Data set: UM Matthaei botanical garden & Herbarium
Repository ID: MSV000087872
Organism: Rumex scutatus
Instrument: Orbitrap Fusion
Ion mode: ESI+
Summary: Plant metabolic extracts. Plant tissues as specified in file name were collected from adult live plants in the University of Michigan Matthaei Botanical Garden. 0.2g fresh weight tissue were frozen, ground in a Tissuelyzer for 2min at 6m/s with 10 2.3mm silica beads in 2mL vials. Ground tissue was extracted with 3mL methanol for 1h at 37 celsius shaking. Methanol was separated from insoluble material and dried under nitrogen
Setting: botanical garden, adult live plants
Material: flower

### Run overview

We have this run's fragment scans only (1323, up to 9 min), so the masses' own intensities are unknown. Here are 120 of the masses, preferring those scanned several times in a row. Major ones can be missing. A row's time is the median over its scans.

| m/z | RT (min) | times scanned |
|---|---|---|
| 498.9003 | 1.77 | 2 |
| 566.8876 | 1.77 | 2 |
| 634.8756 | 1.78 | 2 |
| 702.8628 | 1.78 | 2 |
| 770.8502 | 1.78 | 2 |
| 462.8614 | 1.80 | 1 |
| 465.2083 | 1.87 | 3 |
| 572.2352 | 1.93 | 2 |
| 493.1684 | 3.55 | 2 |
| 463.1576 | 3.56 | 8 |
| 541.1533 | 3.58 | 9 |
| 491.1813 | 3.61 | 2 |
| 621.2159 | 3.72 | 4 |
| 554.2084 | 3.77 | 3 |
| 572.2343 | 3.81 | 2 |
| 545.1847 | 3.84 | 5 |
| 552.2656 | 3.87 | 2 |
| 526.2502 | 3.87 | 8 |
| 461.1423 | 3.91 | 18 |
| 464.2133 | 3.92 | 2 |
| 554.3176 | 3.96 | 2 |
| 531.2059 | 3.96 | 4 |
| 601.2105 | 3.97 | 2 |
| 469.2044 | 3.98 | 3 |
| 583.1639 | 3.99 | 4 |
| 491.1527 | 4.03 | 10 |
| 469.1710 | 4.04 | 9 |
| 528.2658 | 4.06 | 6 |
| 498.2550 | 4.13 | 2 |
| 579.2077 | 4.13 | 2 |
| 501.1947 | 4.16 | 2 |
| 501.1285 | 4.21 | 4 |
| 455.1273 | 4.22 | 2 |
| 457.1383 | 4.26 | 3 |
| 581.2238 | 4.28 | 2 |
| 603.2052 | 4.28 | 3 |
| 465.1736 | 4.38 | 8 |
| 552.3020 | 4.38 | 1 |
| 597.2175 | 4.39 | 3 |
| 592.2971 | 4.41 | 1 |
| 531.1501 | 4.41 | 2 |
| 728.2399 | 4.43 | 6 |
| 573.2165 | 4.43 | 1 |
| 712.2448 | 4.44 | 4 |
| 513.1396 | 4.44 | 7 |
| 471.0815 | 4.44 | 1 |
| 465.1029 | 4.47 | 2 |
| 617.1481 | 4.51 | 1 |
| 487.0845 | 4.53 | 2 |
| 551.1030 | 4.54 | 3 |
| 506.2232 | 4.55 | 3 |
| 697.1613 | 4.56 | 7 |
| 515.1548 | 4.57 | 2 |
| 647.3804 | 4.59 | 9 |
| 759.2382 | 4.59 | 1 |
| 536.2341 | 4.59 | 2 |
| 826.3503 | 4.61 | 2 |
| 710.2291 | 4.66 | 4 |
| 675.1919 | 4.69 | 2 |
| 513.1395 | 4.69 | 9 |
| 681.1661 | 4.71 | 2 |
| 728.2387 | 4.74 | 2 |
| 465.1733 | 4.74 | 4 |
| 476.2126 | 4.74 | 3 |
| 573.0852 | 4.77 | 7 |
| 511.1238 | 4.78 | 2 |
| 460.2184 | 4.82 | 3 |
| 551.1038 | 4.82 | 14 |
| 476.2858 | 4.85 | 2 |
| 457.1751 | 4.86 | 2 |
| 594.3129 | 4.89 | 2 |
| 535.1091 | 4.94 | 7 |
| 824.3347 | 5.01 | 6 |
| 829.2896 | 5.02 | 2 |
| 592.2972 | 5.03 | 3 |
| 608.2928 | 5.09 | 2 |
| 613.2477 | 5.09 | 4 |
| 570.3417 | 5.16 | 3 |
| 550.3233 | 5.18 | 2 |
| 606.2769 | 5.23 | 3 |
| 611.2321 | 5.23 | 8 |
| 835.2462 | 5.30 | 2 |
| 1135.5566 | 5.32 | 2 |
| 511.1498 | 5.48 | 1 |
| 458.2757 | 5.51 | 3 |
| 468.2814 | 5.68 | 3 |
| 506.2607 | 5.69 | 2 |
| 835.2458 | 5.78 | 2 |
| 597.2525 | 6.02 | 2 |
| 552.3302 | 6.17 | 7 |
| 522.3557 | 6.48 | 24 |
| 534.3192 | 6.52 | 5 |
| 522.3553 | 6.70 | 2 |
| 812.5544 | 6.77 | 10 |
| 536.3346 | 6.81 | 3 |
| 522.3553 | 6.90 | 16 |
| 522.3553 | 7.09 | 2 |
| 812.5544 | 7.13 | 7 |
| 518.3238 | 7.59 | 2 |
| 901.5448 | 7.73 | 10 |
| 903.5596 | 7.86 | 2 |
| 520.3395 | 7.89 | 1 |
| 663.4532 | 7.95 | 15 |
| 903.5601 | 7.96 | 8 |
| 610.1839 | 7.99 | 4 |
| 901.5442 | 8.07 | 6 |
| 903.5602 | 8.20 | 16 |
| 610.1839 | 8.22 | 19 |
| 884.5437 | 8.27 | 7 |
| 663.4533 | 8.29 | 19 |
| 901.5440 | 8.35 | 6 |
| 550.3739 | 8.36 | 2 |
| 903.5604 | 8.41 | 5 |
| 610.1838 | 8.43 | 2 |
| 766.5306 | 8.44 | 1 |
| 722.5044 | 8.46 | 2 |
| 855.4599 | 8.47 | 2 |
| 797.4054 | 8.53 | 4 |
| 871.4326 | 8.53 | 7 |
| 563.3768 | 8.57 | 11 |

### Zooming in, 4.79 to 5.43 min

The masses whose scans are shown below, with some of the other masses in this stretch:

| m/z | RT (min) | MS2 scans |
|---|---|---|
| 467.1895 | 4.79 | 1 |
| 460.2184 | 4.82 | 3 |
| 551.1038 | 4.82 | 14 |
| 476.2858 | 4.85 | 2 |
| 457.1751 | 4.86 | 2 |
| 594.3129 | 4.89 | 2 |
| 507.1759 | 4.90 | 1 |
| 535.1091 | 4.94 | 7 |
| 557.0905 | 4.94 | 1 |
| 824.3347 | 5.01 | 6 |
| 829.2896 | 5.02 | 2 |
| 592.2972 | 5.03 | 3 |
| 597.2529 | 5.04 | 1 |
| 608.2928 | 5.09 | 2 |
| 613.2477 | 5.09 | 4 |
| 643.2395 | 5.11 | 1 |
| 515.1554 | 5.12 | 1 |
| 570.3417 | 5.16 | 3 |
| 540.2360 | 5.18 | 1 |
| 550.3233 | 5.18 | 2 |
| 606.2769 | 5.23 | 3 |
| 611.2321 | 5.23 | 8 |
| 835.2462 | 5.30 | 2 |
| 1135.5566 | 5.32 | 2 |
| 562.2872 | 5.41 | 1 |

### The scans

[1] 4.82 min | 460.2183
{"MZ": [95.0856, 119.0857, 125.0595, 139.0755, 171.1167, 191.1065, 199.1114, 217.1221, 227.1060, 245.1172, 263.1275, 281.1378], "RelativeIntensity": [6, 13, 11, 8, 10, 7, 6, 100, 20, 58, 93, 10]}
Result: Ion C21H34NO10+, likely [M+NH4]+ of C21H30O10; structure open.
Annotated peaks: 95.0856 = C7H11+ | 119.0857 = C9H11+ | 125.0595 = C7H9O2+ | 139.0755 = C8H11O2+ | 171.1167 = C13H15+ | 191.1065 = C12H15O2+ | 199.1114 = C14H15O+ | 217.1221 = C14H17O2+ | 227.1060 = C15H15O2+ | 245.1172 = C15H17O3+ | 263.1275 = C15H19O4+ | 281.1378 = C15H21O5+

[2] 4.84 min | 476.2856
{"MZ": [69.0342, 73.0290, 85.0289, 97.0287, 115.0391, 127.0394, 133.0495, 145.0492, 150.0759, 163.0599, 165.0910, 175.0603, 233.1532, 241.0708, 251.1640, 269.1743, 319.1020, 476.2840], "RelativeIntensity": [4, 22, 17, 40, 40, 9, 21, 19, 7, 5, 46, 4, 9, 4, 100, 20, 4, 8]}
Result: Ion C23H42NO9+, likely [M+NH4]+ of C23H38O9; structure open.
Annotated peaks: 69.0342 = C4H5O+ | 73.0290 = C3H5O2+ | 85.0289 = C4H5O2+ | 97.0287 = C5H5O2+ | 115.0391 = C5H7O3+ | 127.0394 = C6H7O3+ | 133.0495 = C5H9O4+ | 145.0492 = C6H9O4+ | 150.0759 = C5H12NO4+ | 163.0599 = C6H11O5+ | 165.0910 = C10H13O2+ | 175.0603 = C7H11O5+ | 233.1532 = C15H21O2+ | 241.0708 = C11H13O6+ | 251.1640 = C15H23O3+ | 269.1743 = C15H25O4+ | 319.1020 = C13H19O9+ | 476.2840 = precursor

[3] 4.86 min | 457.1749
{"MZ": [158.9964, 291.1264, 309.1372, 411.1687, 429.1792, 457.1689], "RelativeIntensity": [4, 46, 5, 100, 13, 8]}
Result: Neutral losses: CO to 429.1792, CH2O2 to 411.1687. Formula candidates: C19H29N4O7S+ 0.15.

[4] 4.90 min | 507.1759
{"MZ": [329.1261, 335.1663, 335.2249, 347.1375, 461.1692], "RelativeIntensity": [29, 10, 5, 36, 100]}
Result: Best ion formula, uncertain: C27H27N2O8+. Another ion of the same compound would help confirm this.
Annotated peaks: 329.1261 = C18H19NO5+• | 335.1663 = C22H23O3+ | 347.1375 = C18H21NO6+• | 461.1692 = C26H25N2O6+ loss of CH2O2

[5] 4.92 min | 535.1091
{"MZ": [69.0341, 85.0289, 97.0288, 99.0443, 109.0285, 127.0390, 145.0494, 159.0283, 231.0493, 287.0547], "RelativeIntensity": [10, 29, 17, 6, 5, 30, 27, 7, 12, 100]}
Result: Likely UNII-Y21Y84KXUM, O=C(O)CC(=O)OCC1OC(Oc2c(-c3ccc(O)cc3)oc3cc(O)cc(O)c3c2=O)C(O)C(O)C1O or a close isomer (C24H22O14, [M+H]+). Class: Flavonoids.
Annotated peaks: 69.0341 = C4H5O+ | 85.0289 = C4H5O2+ | 97.0288 = C5H5O2+ | 99.0443 = C5H7O2+ | 109.0285 = C6H5O2+ | 127.0390 = C6H7O3+ | 145.0494 = C6H9O4+ | 159.0283 = C6H7O5+ | 231.0493 = C9H11O7+ | 287.0547 = C15H11O6+

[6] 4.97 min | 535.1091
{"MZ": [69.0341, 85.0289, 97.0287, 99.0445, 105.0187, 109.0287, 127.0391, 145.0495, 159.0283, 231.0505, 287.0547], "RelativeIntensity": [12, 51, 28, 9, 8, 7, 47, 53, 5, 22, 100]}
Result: Likely UNII-Y21Y84KXUM, O=C(O)CC(=O)OCC1OC(Oc2c(-c3ccc(O)cc3)oc3cc(O)cc(O)c3c2=O)C(O)C(O)C1O or a close isomer (C24H22O14, [M+H]+). Class: Flavonoids.
Annotated peaks: 69.0341 = C4H5O+ | 85.0289 = C4H5O2+ | 97.0287 = C5H5O2+ | 99.0445 = C5H7O2+ | 105.0187 = C3H5O4+ | 109.0287 = C6H5O2+ | 127.0391 = C6H7O3+ | 145.0495 = C6H9O4+ | 159.0283 = C6H7O5+ | 231.0505 = C9H11O7+ | 287.0547 = C15H11O6+

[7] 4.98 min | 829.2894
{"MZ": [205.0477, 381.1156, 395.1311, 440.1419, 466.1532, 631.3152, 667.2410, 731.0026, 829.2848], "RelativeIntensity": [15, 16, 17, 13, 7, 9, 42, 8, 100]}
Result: Ion C39H50NaO18+, likely [M+Na]+ of C39H50O18; structure open. Class: Lignan glycosides.
Chance of each structure for C39H50O18 [M+Na]+: COc1cc(C2OCC3C(c4cc(OC)c(OC(CO)C(O)c5cc(OC)c(OC6OC(CO)C(O)C(O)C6O)c(OC)c5)c(OC)c4)OCC23)cc(OC)c1O: 0.29 | COc1cc(C(O)C(CO)Oc2c(OC)cc(C3OCC4C(c5cc(OC)c(OC6OC(CO)C(O)C(O)C6O)c(OC)c5)OCC34)cc2OC)cc(OC)c1O: 0.07 | COc1cc(C2OCC3C(c4cc(OC)c(OC(CO)C(O)c5ccc(OC)c(OC6OC(CO)C(O)C(O)C6O)c5OC)c(OC)c4)OCC23)cc(OC)c1O (in silico): 0.03 | other: 0.61
Annotated peaks: 205.0477 = C9H10NaO4+ | 381.1156 = C16H22NaO9+ | 395.1311 = C17H24NaO9+ | 440.1419 = C31H20O3+• | 631.3152 = C34H47O11+ | 829.2848 = precursor

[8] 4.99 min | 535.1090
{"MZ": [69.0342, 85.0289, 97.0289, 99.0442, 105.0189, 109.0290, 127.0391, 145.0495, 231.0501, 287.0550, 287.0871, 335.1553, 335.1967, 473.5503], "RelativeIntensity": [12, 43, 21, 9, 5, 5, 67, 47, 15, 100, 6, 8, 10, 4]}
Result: Likely UNII-Y21Y84KXUM, O=C(O)CC(=O)OCC1OC(Oc2c(-c3ccc(O)cc3)oc3cc(O)cc(O)c3c2=O)C(O)C(O)C1O or a close isomer (C24H22O14, [M+H]+). Class: Flavonoids.
Annotated peaks: 69.0342 = C4H5O+ | 85.0289 = C4H5O2+ | 97.0289 = C5H5O2+ | 99.0442 = C5H7O2+ | 105.0189 = C3H5O4+ | 109.0290 = C6H5O2+ | 127.0391 = C6H7O3+ | 145.0495 = C6H9O4+ | 231.0501 = C9H11O7+ | 287.0550 = C15H11O6+

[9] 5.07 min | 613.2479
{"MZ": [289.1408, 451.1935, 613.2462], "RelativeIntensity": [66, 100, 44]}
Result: Ion C27H42NaO14+, likely [M+Na]+ of C27H42O14; structure open.
Annotated peaks: 289.1408 = C15H22NaO4+ | 451.1935 = C21H32NaO9+ | 613.2462 = precursor

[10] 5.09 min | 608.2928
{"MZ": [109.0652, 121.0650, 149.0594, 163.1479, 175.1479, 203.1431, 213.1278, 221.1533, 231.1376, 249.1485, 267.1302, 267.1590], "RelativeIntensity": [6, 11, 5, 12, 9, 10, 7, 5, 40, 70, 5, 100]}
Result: Elutes with scan 9, and together they fit one molecule, C27H42O14, as [M+Na]+ there and [M+NH4]+ here. So this ion is probably C27H46NO14+.
Annotated peaks: 109.0652 = C7H9O+ | 121.0650 = C8H9O+ | 149.0594 = C9H9O2+ | 163.1479 = C12H19+ | 175.1479 = C13H19+ | 203.1431 = C14H19O+ | 213.1278 = C15H17O+ | 221.1533 = C14H21O2+ | 231.1376 = C15H19O2+ | 249.1485 = C15H21O3+ | 267.1590 = C15H23O4+

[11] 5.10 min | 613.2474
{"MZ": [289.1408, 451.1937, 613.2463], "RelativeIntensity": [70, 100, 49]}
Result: Ion C27H42NaO14+, likely [M+Na]+ of C27H42O14; structure open.
Annotated peaks: 289.1408 = C15H22NaO4+ | 451.1937 = C21H32NaO9+ | 613.2463 = precursor

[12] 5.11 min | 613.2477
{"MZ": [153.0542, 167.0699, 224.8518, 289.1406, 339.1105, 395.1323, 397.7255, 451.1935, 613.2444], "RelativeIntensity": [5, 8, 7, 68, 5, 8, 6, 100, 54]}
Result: Best ion formula, uncertain: C27H42NaO14+.
Annotated peaks: 153.0542 = C8H9O3+ | 167.0699 = C9H11O3+ | 289.1406 = C15H22NaO4+ | 451.1935 = C21H32NaO9+ | 613.2444 = precursor

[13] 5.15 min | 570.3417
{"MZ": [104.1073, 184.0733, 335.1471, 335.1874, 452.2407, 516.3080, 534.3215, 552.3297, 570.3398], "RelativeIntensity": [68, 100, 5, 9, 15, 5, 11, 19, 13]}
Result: A weak lead: LPC 18:1;O3, C26H52NO10P, [M+H]+.
Annotated peaks: 104.1073 = C5H14NO+ | 184.0733 = C5H15NO4P+ | 335.1471 = C11H28O9P+ | 452.2407 = C20H39NO8P+ | 516.3080 = C26H47NO7P+ loss of 3 H2O | 534.3215 = C26H49NO8P+ loss of 2 H2O | 552.3297 = C26H51NO9P+ loss of H2O | 570.3398 = precursor

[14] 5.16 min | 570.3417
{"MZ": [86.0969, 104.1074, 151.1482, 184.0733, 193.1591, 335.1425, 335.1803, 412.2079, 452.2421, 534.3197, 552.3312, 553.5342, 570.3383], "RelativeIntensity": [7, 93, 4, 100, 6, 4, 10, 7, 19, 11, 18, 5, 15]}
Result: A weak lead: LPC 18:1;O3, C26H52NO10P, [M+H]+.
Annotated peaks: 86.0969 = C5H12N+ | 104.1074 = C5H14NO+ | 151.1482 = C11H19+ | 184.0733 = C5H15NO4P+ | 193.1591 = C13H21O+ | 412.2079 = C17H35NO8P+ | 452.2421 = C20H39NO8P+ | 534.3197 = C26H49NO8P+ loss of 2 H2O | 552.3312 = C26H51NO9P+ loss of H2O | 570.3383 = precursor

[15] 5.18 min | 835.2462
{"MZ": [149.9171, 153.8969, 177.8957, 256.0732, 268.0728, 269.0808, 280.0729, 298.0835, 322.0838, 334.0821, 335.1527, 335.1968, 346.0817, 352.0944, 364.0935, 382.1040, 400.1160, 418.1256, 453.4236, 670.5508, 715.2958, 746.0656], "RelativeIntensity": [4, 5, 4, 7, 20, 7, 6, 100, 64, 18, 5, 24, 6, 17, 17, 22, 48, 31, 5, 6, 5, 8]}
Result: Best ion formula, uncertain: C38H44NO20+. The selected precursor is its M+1 isotope peak.

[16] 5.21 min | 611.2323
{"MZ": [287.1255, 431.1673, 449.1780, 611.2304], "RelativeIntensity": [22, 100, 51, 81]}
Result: Ion C27H40NaO14+, likely [M+Na]+ of C27H40O14; structure open.
Annotated peaks: 287.1255 = C15H20NaO4+ | 431.1673 = C21H28NaO8+ | 449.1780 = C21H30NaO9+ | 611.2304 = precursor

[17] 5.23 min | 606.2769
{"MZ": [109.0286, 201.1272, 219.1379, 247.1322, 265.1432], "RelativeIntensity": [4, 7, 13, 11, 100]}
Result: Comes out with scan 16, and together they fit one molecule, C27H40O14, as [M+Na]+ there and [M+NH4]+ here. The ion is then C27H44NO14+.
Annotated peaks: 109.0286 = C6H5O2+ | 201.1272 = C14H17O+ | 219.1379 = C14H19O2+ | 247.1322 = C15H19O3+ | 265.1432 = C15H21O4+

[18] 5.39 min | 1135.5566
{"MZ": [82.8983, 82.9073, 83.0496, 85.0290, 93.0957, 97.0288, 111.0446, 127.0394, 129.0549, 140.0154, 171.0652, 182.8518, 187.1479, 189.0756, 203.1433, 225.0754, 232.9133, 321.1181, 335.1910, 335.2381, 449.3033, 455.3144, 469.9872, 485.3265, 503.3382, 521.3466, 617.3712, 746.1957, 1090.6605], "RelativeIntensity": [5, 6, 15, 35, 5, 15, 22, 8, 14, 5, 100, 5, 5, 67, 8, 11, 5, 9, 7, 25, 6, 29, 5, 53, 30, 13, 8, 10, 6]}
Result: [M+H]+ of C54H86O25; a weak lead is CC(=O)OC1C(O)C(OC2C(OC(=O)C34CCC(C)(C)CC3C3=CCC5C6(C)CC(O)C(OC7OC(CO)C(O)C(O)C7O)C(CO)(CO)C6CCC5(C)C3(C)CC4O)OCC(O)C2O)OC(C)C1OC1OCC(O)C(O)C1O or something close to it. Class: Prenol lipids.
Annotated peaks: 83.0496 = C5H7O+ | 85.0290 = C4H5O2+ | 97.0288 = C5H5O2+ | 111.0446 = C6H7O2+ | 127.0394 = C6H7O3+ | 129.0549 = C6H9O3+ | 171.0652 = C8H11O4+ | 187.1479 = C14H19+ | 189.0756 = C8H13O5+ | 203.1433 = C14H19O+ | 225.0754 = C11H13O5+ | 321.1181 = C13H21O9+ | 335.2381 = C24H31O+ | 449.3033 = C30H41O3+ | 455.3144 = C29H43O4+ | 485.3265 = C30H45O5+ | 503.3382 = C30H47O6+

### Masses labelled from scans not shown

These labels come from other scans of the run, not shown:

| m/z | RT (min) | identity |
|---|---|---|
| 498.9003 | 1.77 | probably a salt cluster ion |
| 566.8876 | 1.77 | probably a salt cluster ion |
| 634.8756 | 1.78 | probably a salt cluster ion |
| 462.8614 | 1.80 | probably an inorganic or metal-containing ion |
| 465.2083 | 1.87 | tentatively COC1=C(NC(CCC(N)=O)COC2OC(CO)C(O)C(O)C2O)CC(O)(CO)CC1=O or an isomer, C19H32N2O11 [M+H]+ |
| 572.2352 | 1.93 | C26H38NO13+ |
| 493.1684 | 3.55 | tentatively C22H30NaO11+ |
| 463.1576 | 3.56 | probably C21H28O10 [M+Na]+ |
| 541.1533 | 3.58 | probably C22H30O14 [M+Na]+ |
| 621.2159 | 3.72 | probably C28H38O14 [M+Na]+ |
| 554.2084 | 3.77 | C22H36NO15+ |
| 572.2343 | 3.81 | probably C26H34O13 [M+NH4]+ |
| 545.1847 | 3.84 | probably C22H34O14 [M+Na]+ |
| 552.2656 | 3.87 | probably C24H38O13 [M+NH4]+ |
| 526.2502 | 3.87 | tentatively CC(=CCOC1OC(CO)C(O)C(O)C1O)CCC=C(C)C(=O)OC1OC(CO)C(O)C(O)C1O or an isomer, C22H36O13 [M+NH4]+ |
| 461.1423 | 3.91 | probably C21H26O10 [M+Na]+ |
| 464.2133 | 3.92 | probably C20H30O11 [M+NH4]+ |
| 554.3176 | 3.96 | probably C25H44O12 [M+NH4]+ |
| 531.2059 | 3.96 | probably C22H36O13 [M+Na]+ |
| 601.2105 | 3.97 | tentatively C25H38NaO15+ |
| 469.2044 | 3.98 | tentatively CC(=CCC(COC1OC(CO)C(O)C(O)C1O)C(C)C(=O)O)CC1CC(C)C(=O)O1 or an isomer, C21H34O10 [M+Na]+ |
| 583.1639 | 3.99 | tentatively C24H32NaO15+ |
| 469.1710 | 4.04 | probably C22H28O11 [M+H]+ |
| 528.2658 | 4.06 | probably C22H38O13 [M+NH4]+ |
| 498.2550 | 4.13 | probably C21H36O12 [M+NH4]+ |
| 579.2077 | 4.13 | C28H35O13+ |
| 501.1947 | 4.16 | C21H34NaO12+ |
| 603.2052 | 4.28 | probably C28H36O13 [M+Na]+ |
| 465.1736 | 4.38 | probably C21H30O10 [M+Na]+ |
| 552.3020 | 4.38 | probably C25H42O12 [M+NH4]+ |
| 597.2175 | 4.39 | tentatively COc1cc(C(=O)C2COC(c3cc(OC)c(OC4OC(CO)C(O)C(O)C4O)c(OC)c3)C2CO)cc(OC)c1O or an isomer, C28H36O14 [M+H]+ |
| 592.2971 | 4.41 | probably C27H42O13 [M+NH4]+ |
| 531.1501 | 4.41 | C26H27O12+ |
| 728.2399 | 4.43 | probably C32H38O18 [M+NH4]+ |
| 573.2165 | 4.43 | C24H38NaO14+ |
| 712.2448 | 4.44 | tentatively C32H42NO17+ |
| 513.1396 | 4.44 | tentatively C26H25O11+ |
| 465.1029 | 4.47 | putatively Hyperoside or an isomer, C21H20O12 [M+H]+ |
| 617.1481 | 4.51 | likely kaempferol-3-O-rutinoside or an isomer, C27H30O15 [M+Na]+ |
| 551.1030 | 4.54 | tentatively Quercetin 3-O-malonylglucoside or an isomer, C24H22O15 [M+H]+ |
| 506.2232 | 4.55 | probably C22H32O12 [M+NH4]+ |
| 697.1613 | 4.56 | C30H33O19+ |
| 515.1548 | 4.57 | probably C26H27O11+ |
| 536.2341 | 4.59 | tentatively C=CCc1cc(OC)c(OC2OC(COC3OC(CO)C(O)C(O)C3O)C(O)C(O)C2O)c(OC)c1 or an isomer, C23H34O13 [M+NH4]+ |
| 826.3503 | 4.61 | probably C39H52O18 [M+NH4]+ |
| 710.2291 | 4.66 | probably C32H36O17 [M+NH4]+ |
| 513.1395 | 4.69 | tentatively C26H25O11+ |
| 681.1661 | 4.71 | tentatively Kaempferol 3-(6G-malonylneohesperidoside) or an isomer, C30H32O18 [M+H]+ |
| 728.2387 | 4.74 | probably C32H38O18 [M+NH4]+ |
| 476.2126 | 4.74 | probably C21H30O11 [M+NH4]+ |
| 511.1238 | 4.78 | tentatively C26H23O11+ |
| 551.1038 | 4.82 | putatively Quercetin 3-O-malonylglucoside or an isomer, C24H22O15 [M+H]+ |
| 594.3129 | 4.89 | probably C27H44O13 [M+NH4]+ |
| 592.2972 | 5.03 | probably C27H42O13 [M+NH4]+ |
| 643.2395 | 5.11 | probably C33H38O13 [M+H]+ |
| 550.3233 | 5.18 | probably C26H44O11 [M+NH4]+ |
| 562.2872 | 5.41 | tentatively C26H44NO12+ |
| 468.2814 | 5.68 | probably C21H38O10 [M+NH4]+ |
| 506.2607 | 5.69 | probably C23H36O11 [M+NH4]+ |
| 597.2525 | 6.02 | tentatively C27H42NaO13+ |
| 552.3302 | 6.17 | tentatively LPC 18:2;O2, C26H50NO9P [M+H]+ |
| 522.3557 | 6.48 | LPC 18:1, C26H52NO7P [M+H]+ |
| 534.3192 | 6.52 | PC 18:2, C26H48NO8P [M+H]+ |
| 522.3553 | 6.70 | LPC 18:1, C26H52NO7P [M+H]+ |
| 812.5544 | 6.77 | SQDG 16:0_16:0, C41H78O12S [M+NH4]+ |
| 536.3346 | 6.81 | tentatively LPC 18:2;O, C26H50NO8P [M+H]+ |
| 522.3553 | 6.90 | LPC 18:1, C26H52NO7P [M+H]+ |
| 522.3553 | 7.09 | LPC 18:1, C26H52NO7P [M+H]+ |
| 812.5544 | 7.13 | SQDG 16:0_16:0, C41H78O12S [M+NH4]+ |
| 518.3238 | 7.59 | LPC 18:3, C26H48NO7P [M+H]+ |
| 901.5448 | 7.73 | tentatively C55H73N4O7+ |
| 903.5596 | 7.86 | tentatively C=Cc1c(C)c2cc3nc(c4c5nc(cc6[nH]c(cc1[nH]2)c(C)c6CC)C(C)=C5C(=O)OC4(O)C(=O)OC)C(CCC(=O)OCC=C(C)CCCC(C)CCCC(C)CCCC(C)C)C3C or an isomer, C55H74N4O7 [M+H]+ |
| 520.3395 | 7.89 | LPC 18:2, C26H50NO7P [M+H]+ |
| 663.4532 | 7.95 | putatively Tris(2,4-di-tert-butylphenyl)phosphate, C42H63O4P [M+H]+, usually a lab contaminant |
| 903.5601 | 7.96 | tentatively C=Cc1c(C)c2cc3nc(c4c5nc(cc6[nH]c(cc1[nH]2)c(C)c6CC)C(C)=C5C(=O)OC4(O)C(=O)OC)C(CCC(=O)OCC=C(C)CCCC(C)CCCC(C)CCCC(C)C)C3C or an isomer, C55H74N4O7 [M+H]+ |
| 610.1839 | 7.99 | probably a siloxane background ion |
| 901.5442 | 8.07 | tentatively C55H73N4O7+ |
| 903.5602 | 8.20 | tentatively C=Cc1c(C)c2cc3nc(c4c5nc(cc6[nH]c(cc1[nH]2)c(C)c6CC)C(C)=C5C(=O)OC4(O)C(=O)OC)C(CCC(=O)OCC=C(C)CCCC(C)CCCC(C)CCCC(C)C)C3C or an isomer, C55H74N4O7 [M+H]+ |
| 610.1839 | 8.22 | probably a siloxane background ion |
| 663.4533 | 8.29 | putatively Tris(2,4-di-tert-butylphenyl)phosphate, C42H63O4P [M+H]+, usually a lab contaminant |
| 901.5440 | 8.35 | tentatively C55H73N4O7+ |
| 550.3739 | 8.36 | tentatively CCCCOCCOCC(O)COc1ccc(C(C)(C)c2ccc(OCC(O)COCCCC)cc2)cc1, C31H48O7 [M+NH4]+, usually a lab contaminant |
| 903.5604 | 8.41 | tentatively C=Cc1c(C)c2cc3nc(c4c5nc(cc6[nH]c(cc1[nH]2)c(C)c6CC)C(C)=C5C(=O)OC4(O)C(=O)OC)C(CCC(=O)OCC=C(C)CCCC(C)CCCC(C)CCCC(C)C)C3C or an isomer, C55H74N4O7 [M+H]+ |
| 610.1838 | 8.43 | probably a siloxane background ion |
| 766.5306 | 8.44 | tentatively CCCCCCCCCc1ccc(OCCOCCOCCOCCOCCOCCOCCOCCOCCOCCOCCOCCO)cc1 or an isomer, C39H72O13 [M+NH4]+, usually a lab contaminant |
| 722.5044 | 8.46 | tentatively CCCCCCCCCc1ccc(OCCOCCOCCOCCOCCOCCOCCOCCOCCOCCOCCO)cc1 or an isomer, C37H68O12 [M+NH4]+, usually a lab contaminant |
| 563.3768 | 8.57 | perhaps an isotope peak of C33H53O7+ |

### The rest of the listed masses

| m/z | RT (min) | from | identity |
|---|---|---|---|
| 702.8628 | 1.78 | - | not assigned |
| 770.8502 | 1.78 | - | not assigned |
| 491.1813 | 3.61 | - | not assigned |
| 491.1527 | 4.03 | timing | probably [M+Na]+ of the molecule that gives 469.1710 (C22H28O11) |
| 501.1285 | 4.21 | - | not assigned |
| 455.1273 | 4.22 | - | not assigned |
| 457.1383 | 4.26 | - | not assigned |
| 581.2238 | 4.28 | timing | probably [M+H]+ of the molecule that gives 603.2052 (C28H36O13) |
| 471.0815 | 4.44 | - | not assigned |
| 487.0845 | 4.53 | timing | probably [M+Na]+ of the molecule that gives 465.1029 (putatively Hyperoside or an isomer) |
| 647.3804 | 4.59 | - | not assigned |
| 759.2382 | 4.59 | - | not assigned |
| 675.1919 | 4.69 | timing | probably [M+H-2H2O]+ of the molecule that gives 728.2387 (C32H38O18) |
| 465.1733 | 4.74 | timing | probably [M+Na]+ of the molecule that gives 460.2184 (C21H30O10) |
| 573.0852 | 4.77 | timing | probably [M+Na]+ of the molecule that gives 551.1038 (putatively Quercetin 3-O-malonylglucoside or an isomer) |
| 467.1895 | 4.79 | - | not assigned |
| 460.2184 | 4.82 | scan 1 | probably C21H30O10 [M+NH4]+ |
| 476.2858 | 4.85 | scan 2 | probably C23H38O9 [M+NH4]+ |
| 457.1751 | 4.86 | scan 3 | not assigned |
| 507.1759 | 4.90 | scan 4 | tentatively C27H27N2O8+ |
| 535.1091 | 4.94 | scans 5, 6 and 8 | likely UNII-Y21Y84KXUM or an isomer, C24H22O14 [M+H]+ |
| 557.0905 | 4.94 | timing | probably [M+Na]+ of the molecule that gives 535.1091 (likely UNII-Y21Y84KXUM or an isomer) |
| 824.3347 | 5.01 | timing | probably [M+NH4]+ of the molecule that gives 829.2896 (C39H50O18) |
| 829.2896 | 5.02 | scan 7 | probably C39H50O18 [M+Na]+ |
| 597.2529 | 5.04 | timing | probably [M+Na]+ of the molecule that gives 592.2972 (C27H42O13) |
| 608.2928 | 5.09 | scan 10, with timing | probably [M+NH4]+ of the molecule that gives 613.2477 (C27H42O14) |
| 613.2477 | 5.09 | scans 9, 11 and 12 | probably C27H42O14 [M+Na]+ |
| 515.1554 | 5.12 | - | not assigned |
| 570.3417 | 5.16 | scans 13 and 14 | tentatively LPC 18:1;O3, C26H52NO10P [M+H]+ |
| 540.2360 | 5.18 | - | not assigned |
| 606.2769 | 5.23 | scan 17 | probably C27H40O14 [M+NH4]+ |
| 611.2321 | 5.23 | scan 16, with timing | probably [M+Na]+ of the molecule that gives 606.2769 (C27H40O14) |
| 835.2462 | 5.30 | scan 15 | perhaps an isotope peak of C38H44NO20+ |
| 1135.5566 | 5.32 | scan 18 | tentatively CC(=O)OC1C(O)C(OC2C(OC(=O)C34CCC(C)(C)CC3C3=CCC5C6(C)CC(O)C(OC7OC(CO)C(O)C(O)C7O)C(CO)(CO)C6CCC5(C)C3(C)CC4O)OCC(O)C2O)OC(C)C1OC1OCC(O)C(O)C1O or an isomer, C54H86O25 [M+H]+ |
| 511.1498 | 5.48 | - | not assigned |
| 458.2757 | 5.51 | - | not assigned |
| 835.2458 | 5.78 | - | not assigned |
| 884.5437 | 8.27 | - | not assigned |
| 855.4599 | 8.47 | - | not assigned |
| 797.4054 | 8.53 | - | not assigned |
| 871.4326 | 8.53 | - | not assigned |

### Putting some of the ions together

- At 4.04 min, 2 masses probably come from one molecule, C22H28O11: 469.1710 [M+H]+ and 491.1527 [M+Na]+.
- At 4.28 min, 2 masses probably come from one molecule, C28H36O13: 603.2052 [M+Na]+ and 581.2238 [M+H]+.
- At 4.47 min, 2 masses probably come from one molecule, putatively Hyperoside or an isomer (C21H20O12): 465.1029 [M+H]+ and 487.0845 [M+Na]+.
- At 4.74 min, 2 masses probably come from one molecule, C32H38O18: 728.2387 [M+NH4]+ and 675.1919 [M+H-2H2O]+.
- At 4.82 min, 2 masses probably come from one molecule, C21H30O10: 460.2184 [M+NH4]+ and 465.1733 [M+Na]+.
- At 4.82 min, 2 masses probably come from one molecule, putatively Quercetin 3-O-malonylglucoside or an isomer (C24H22O15): 551.1038 [M+H]+ and 573.0852 [M+Na]+.
- At 4.94 min, 2 masses probably come from one molecule, likely UNII-Y21Y84KXUM or an isomer (C24H22O14): 535.1091 [M+H]+ and 557.0905 [M+Na]+.
- At 5.02 min, 2 masses probably come from one molecule, C39H50O18: 829.2896 [M+Na]+ and 824.3347 [M+NH4]+.
- At 5.03 min, 2 masses probably come from one molecule, C27H42O13: 592.2972 [M+NH4]+ and 597.2529 [M+Na]+.
- At 5.09 min, 2 masses probably come from one molecule, C27H42O14: 613.2477 [M+Na]+ and 608.2928 [M+NH4]+.
- At 5.23 min, 2 masses probably come from one molecule, C27H40O14: 606.2769 [M+NH4]+ and 611.2321 [M+Na]+.